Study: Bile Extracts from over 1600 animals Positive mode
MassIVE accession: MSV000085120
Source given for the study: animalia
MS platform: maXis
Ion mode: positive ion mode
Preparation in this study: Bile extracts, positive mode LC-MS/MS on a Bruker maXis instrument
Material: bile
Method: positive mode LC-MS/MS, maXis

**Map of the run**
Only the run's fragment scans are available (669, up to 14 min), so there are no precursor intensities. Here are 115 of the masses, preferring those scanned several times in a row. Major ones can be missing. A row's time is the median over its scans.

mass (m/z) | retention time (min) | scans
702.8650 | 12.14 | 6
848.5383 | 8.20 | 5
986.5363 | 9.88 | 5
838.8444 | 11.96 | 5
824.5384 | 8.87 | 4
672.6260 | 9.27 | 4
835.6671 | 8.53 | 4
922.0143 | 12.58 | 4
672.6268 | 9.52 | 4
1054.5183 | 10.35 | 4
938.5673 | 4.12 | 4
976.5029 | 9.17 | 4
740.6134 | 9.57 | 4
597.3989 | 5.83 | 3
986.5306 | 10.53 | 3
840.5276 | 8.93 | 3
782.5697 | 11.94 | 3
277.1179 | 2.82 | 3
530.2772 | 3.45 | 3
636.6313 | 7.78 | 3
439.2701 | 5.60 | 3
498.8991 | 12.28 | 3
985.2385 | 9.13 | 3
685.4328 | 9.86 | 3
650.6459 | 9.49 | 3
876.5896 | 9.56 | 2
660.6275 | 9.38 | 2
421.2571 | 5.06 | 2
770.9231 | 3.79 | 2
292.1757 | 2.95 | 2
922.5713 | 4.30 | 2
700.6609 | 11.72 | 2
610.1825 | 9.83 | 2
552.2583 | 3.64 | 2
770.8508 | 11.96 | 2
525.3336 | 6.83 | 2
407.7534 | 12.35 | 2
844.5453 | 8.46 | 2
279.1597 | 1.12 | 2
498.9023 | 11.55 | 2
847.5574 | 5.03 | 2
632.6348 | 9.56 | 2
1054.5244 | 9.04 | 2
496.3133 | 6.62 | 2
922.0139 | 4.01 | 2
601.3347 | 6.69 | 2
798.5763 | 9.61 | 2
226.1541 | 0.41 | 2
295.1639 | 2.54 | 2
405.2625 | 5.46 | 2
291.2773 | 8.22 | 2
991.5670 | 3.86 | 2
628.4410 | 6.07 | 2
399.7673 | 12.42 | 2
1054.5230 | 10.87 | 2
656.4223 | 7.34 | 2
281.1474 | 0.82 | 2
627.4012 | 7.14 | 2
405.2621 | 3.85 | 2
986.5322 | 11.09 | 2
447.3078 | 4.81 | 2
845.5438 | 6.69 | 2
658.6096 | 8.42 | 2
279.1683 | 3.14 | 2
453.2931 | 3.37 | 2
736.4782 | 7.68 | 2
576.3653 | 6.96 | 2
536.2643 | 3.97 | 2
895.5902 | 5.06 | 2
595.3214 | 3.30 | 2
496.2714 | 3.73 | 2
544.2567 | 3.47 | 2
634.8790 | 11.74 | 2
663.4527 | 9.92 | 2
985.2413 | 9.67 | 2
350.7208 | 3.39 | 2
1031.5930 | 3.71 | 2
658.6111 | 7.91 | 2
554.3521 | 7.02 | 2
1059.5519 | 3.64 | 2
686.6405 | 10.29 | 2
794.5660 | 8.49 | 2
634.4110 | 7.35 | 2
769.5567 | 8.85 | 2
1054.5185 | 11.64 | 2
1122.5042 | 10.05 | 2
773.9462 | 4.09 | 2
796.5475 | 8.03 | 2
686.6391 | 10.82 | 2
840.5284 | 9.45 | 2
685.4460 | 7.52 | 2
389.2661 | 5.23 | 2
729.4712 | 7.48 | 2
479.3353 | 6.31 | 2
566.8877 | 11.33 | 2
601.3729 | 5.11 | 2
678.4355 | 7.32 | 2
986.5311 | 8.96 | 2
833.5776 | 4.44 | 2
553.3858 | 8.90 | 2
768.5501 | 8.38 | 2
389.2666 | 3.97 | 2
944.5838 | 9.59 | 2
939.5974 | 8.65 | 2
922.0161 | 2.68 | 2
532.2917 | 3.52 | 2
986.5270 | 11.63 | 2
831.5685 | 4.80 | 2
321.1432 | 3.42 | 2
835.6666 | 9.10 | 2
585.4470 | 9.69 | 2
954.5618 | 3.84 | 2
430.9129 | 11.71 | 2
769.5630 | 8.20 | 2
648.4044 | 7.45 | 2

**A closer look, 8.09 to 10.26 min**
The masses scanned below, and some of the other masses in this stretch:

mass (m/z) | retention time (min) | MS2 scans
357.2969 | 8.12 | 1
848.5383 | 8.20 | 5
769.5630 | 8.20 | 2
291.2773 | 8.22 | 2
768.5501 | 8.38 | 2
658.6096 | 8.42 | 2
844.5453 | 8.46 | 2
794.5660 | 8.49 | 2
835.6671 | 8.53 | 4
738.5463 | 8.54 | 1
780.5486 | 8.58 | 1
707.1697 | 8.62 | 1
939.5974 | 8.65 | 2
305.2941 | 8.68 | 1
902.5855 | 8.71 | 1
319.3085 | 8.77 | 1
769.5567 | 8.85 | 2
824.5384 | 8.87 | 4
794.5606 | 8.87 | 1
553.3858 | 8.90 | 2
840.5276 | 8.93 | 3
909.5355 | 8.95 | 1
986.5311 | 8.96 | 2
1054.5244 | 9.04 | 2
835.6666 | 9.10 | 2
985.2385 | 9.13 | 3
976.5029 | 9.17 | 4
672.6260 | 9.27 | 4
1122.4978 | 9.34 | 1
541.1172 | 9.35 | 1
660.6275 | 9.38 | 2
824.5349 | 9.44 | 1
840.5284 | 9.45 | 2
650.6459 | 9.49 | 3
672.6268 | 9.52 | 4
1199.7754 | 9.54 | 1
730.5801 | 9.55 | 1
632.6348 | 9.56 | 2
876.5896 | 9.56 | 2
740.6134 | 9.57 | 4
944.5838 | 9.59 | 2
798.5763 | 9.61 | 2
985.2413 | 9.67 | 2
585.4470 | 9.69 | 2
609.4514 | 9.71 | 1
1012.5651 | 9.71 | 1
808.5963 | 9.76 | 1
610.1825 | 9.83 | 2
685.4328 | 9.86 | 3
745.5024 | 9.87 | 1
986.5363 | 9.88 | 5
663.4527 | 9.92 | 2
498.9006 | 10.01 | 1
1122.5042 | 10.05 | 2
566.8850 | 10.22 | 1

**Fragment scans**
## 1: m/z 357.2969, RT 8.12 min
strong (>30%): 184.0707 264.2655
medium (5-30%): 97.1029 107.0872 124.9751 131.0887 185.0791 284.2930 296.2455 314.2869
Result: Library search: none. No formula scored well. Small ions: 107.0872 C8H11+, 97.1029 C7H13+.

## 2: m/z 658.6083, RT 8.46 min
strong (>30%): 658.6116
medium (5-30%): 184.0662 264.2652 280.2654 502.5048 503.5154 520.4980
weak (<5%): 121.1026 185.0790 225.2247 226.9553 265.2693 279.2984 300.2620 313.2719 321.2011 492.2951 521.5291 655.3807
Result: Probably Cer 41:1;O2, C41H81NO3, as [M+Na]+. This ion alone may not settle the call. Estimated probability 0.76.
Peak assignments: m/z 658.6116 C41H81NNaO3+ (precursor); m/z 521.5291 C35H69O2+; m/z 313.2719 C19H37O3+; m/z 280.2654 C18H34NO+; m/z 121.1026 C9H13+

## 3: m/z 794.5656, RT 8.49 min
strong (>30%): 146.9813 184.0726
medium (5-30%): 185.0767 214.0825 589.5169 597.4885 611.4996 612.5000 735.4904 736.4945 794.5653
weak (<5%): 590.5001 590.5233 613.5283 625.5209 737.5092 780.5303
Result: Best ion formula, uncertain: C45H81NO8P+. A better scan would help confirm this. Estimated probability 0.71.
Peak assignments: m/z 794.5653 C45H81NO8P+ (precursor); m/z 736.4945 C41H71NO8P+ loss of C4H10; m/z 735.4904 C42H72O8P+ loss of C3H9N; m/z 214.0825 C6H17NO5P+; m/z 184.0726 C5H15NO4P+

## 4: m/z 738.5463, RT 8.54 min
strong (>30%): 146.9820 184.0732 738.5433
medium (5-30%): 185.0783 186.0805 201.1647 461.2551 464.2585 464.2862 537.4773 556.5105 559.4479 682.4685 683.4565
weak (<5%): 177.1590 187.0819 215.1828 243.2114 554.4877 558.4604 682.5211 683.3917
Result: Probably PC O-34:5, C42H76NO7P, as [M+H]+. A better scan would help confirm this. Estimated probability 0.74.
Peak assignments: m/z 738.5433 C42H77NO7P+ (precursor); m/z 682.5211 C39H73NO6P+ loss of C3H4O; m/z 556.5105 C37H66NO2+; m/z 464.2862 C26H43NO4P+; m/z 243.2114 C18H27+; m/z 201.1647 C15H21+

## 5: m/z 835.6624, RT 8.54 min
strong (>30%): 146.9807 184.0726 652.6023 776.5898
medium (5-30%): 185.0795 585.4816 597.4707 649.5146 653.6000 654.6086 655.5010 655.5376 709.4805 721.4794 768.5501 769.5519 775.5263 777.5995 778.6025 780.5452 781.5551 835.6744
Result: Tentatively the lipid SM 44:5;O2 (C49H91N2O6P, [M+H]+). Estimated probability 0.58.
Peak assignments: m/z 835.6744 C49H92N2O6P+ (precursor); m/z 776.5898 C46H83NO6P+ loss of C3H9N; m/z 655.5010 C38H72O6P+; m/z 652.6023 C44H78NO2+; m/z 597.4707 C34H66N2O4P+; m/z 184.0726 C5H15NO4P+

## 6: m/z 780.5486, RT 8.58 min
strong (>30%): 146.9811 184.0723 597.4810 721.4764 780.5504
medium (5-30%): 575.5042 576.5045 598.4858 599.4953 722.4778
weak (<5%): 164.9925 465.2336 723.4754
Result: Best ion formula, uncertain: C42H80NNaO8P+. Estimated probability 0.62.
Peak assignments: m/z 780.5504 C42H80NNaO8P+ (precursor); m/z 721.4764 C39H71NaO8P+ loss of C3H9N; m/z 465.2336 C23H39NaO6P+; m/z 146.9811 C2H5NaO4P+

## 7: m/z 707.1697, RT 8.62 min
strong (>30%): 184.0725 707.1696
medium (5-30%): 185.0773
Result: Reads as siloxane background ion. A better scan would help confirm this. Estimated probability 0.93.

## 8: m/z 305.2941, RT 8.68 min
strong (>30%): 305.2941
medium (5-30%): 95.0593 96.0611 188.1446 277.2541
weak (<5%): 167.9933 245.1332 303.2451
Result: Composition C20H37N2+; not identified further. A better scan would help confirm this.

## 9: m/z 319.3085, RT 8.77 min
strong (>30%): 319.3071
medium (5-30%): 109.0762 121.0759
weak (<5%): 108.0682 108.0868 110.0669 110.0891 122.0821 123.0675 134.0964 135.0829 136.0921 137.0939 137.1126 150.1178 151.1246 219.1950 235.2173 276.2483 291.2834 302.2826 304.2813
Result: Composition C21H39N2+; not identified further. Estimated probability 0.99.
Peak assignments: m/z 319.3071 C21H39N2+ (precursor); m/z 302.2826 C21H36N+ loss of NH3; m/z 235.2173 C15H27N2+ loss of C6H12; m/z 151.1246 C9H15N2+; m/z 134.0964 C9H12N+; m/z 121.0759 C7H9N2+; m/z 109.0762 C6H9N2+

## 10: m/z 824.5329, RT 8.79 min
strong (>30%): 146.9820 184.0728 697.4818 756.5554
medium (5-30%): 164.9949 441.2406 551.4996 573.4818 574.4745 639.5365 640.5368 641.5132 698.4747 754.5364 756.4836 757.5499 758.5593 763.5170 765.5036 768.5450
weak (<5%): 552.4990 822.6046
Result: Best ion formula, uncertain: C45H79NO10P+. A better scan would help confirm this. Estimated probability 0.61.
Peak assignments: m/z 768.5450 C43H79NO8P+ loss of C2O2; m/z 765.5036 C43H74O9P+ loss of C2H5NO; m/z 756.4836 C40H71NO10P+ loss of C5H8; m/z 640.5368 C38H75NO4P+; m/z 552.4990 C34H66NO4+; m/z 184.0728 C5H15NO4P+; m/z 164.9949 C4H6O5P+

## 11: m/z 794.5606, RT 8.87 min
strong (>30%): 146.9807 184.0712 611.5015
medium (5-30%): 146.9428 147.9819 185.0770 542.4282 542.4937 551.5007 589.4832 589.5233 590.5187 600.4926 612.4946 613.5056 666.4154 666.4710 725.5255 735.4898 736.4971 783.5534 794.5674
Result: Best ion formula, uncertain: C45H81NO8P+.
Peak assignments: m/z 794.5674 C45H81NO8P+ (precursor); m/z 736.4971 C41H71NO8P+ loss of C4H10; m/z 735.4898 C42H72O8P+ loss of C3H9N; m/z 666.4154 C36H61NO8P+; m/z 589.5233 C38H69O4+; m/z 589.4832 C37H65O5+; m/z 542.4937 C36H64NO2+; m/z 542.4282 C31H61NO4P+; m/z 184.0712 C5H15NO4P+

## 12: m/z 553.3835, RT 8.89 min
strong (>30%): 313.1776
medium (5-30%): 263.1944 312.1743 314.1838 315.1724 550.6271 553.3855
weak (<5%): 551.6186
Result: Best ion formula, uncertain: C30H58NaO5S+. Estimated probability 0.67.
Peak assignments: m/z 553.3855 C30H58NaO5S+ (precursor); m/z 313.1776 C15H30NaO3S+
Structure candidates for C30H58O5S [M+Na]+, most likely first: 0.35 Didodecyl 3,3'-sulphinylbispropionate, CCCCCCCCCCCCOC(=O)CC[S+]([O-])CCC(=O)OCCCCCCCCCCCC; 0.65 other

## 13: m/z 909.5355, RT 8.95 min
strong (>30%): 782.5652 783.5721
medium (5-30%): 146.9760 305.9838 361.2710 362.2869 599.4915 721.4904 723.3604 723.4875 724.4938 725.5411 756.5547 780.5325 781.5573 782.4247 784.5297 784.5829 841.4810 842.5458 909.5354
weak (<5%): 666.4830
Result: Best ion formula, uncertain: C47H83NaO13P+. This ion alone may not settle the call. Estimated probability 0.56.
Peak assignments: m/z 909.5354 C47H83NaO13P+ (precursor); m/z 841.4810 C42H75NaO13P+ loss of C5H8

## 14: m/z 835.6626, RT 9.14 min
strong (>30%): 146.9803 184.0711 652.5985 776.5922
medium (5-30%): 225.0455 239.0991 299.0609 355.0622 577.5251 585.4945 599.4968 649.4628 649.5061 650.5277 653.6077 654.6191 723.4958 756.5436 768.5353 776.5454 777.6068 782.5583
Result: Best ion formula, uncertain: C47H93N2NaO6P+. Estimated probability 0.60.
Peak assignments: m/z 777.6068 C45H87NaO6P+ loss of C2H6N2; m/z 776.5922 C44H84NNaO6P+ loss of C3H9N

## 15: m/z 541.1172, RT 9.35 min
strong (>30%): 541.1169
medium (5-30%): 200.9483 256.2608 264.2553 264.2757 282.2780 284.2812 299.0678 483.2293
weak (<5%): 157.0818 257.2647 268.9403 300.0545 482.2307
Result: Reads as siloxane background ion. A better scan would help confirm this. Estimated probability 0.93.

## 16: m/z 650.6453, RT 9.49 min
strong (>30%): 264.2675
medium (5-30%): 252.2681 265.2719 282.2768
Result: Level 3: Cer 18:1;O2/24:0 | C42H83NO3 | [M+H]+.
Peak assignments: m/z 282.2768 C18H36NO+; m/z 264.2675 C18H34N+; m/z 252.2681 C17H34N+

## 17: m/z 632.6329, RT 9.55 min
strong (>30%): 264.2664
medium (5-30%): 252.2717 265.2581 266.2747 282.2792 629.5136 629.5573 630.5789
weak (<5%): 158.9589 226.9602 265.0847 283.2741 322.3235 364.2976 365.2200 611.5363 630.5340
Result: Appears at about the same time as scan 16, and the two masses fit one molecule, C42H83NO3, as [M+H]+ there and [M+H-H2O]+ here. The fragments point to ceramide: Cer 18:1;O2/24:0, C42H83NO3, [M+H-H2O]+. Double-bond positions are not determined.
Peak assignments: m/z 282.2792 C18H36NO+; m/z 264.2664 C18H34N+

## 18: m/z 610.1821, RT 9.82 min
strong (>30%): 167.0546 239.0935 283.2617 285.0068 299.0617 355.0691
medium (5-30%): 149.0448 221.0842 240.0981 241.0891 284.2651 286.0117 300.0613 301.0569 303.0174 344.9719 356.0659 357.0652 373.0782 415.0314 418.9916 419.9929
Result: Reads as siloxane background ion. A better scan would help confirm this. Estimated probability 0.92.

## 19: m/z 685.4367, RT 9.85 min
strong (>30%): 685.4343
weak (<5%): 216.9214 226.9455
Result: Best ion formula, uncertain: C42H63NaO4P+. This ion alone may not settle the call.

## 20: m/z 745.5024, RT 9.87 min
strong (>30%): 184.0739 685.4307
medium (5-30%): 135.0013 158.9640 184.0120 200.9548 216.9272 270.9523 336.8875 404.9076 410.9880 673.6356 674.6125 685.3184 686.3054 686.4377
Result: Best ion formula, uncertain: C39H74N2O9P+. A better scan would help confirm this. Estimated probability 0.72.
Peak assignments: m/z 686.4377 C36H65NO9P+ loss of C3H9N

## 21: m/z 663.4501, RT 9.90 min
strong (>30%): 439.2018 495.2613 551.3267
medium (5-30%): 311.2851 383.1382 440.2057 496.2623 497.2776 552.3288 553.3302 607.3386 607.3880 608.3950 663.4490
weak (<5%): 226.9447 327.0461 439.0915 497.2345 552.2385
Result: [M+H]+ of C42H63O4P, probably Tris(2,4-di-tert-butylphenyl)phosphate, CC(C)(C)c1ccc(OP(=O)(Oc2ccc(C(C)(C)C)cc2C(C)(C)C)Oc2ccc(C(C)(C)C)cc2C(C)(C)C)c(C(C)(C)C)c1. Estimated probability 0.83. Class: Organic phosphoric acids and derivatives.
Peak assignments: m/z 663.4490 C42H64O4P+ (precursor); m/z 607.3880 C38H56O4P+ loss of C4H8; m/z 551.3267 C34H48O4P+; m/z 497.2776 C30H42O4P+; m/z 495.2613 C30H40O4P+; m/z 439.2018 C26H32O4P+; m/z 383.1382 C22H24O4P+
Structure candidates for C42H63O4P [M+H]+, most likely first: 0.83 Tris(2,4-di-tert-butylphenyl)phosphate, CC(C)(C)c1ccc(OP(=O)(Oc2ccc(C(C)(C)C)cc2C(C)(C)C)Oc2ccc(C(C)(C)C)cc2C(C)(C)C)c(C(C)(C)C)c1; 0.17 other

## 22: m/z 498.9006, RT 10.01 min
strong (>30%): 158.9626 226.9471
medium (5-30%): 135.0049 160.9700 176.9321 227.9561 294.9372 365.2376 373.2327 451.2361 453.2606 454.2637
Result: Reads as salt cluster ion. Estimated probability 0.80.

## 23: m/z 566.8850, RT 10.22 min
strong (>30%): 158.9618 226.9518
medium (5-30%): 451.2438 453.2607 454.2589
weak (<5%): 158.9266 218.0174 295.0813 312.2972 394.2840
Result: Reads as salt cluster ion. Estimated probability 0.80.

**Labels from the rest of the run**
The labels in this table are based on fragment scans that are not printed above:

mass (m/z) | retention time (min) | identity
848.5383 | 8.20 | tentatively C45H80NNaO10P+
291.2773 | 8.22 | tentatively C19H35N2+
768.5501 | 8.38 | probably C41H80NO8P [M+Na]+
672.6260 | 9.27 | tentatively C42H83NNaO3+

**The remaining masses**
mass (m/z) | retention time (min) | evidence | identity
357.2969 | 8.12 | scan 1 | not assigned
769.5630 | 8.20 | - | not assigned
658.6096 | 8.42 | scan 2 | likely Cer 41:1;O2, C41H81NO3 [M+Na]+
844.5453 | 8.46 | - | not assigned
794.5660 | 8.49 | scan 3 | tentatively C45H81NO8P+
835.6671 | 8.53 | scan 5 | tentatively SM 44:5;O2, C49H91N2O6P [M+H]+
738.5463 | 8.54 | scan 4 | likely PC O-34:5, C42H76NO7P [M+H]+
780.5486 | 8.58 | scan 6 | tentatively C42H80NNaO8P+
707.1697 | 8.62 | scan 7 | probably a siloxane background ion
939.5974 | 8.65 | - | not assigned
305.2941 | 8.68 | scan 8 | probably C20H37N2+
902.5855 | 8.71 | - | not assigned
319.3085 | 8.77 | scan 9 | C21H39N2+
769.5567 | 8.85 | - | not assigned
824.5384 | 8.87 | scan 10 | tentatively C45H79NO10P+
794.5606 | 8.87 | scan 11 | tentatively C45H81NO8P+
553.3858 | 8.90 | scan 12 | tentatively C30H58NaO5S+
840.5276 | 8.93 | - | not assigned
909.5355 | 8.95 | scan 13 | tentatively C47H83NaO13P+
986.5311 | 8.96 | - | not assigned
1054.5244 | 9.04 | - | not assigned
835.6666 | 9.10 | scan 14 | tentatively C47H93N2NaO6P+
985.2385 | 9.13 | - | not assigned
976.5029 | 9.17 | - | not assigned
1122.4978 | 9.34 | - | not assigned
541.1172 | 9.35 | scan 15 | probably a siloxane background ion
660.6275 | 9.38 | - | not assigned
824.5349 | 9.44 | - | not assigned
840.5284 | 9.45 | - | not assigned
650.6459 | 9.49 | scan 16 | Cer 18:1;O2/24:0, C42H83NO3 [M+H]+
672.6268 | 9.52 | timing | probably [M+Na]+ of the molecule that gives 650.6459 (Cer 18:1;O2/24:0)
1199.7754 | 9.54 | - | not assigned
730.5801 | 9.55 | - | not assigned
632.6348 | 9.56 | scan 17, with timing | probably [M+H-H2O]+ of the molecule that gives 650.6459 (Cer 18:1;O2/24:0)
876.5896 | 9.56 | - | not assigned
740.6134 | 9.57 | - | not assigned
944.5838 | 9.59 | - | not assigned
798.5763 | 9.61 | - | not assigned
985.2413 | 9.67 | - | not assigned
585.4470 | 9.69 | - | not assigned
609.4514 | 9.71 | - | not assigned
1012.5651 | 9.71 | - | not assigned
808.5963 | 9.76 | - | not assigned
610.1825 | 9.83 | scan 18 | probably a siloxane background ion
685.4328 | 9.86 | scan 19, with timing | probably [M+Na]+ of the molecule that gives 663.4527 (likely Tris(2,4-di-tert-butylphenyl)phosphate), usually a lab contaminant
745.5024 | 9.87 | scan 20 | tentatively C39H74N2O9P+
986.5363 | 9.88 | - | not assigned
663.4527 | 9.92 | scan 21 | likely Tris(2,4-di-tert-butylphenyl)phosphate, C42H63O4P [M+H]+, usually a lab contaminant
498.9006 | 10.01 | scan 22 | probably a salt cluster ion
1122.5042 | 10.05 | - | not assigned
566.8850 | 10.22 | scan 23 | probably a salt cluster ion

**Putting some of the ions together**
- At 9.49 min, 3 masses probably come from one molecule, Cer 18:1;O2/24:0 (C42H83NO3): 650.6459 [M+H]+, 672.6268 [M+Na]+ and 632.6348 [M+H-H2O]+.
- At 9.92 min, 2 masses probably come from one molecule, likely Tris(2,4-di-tert-butylphenyl)phosphate (C42H63O4P), usually a lab contaminant: 663.4527 [M+H]+ and 685.4328 [M+Na]+.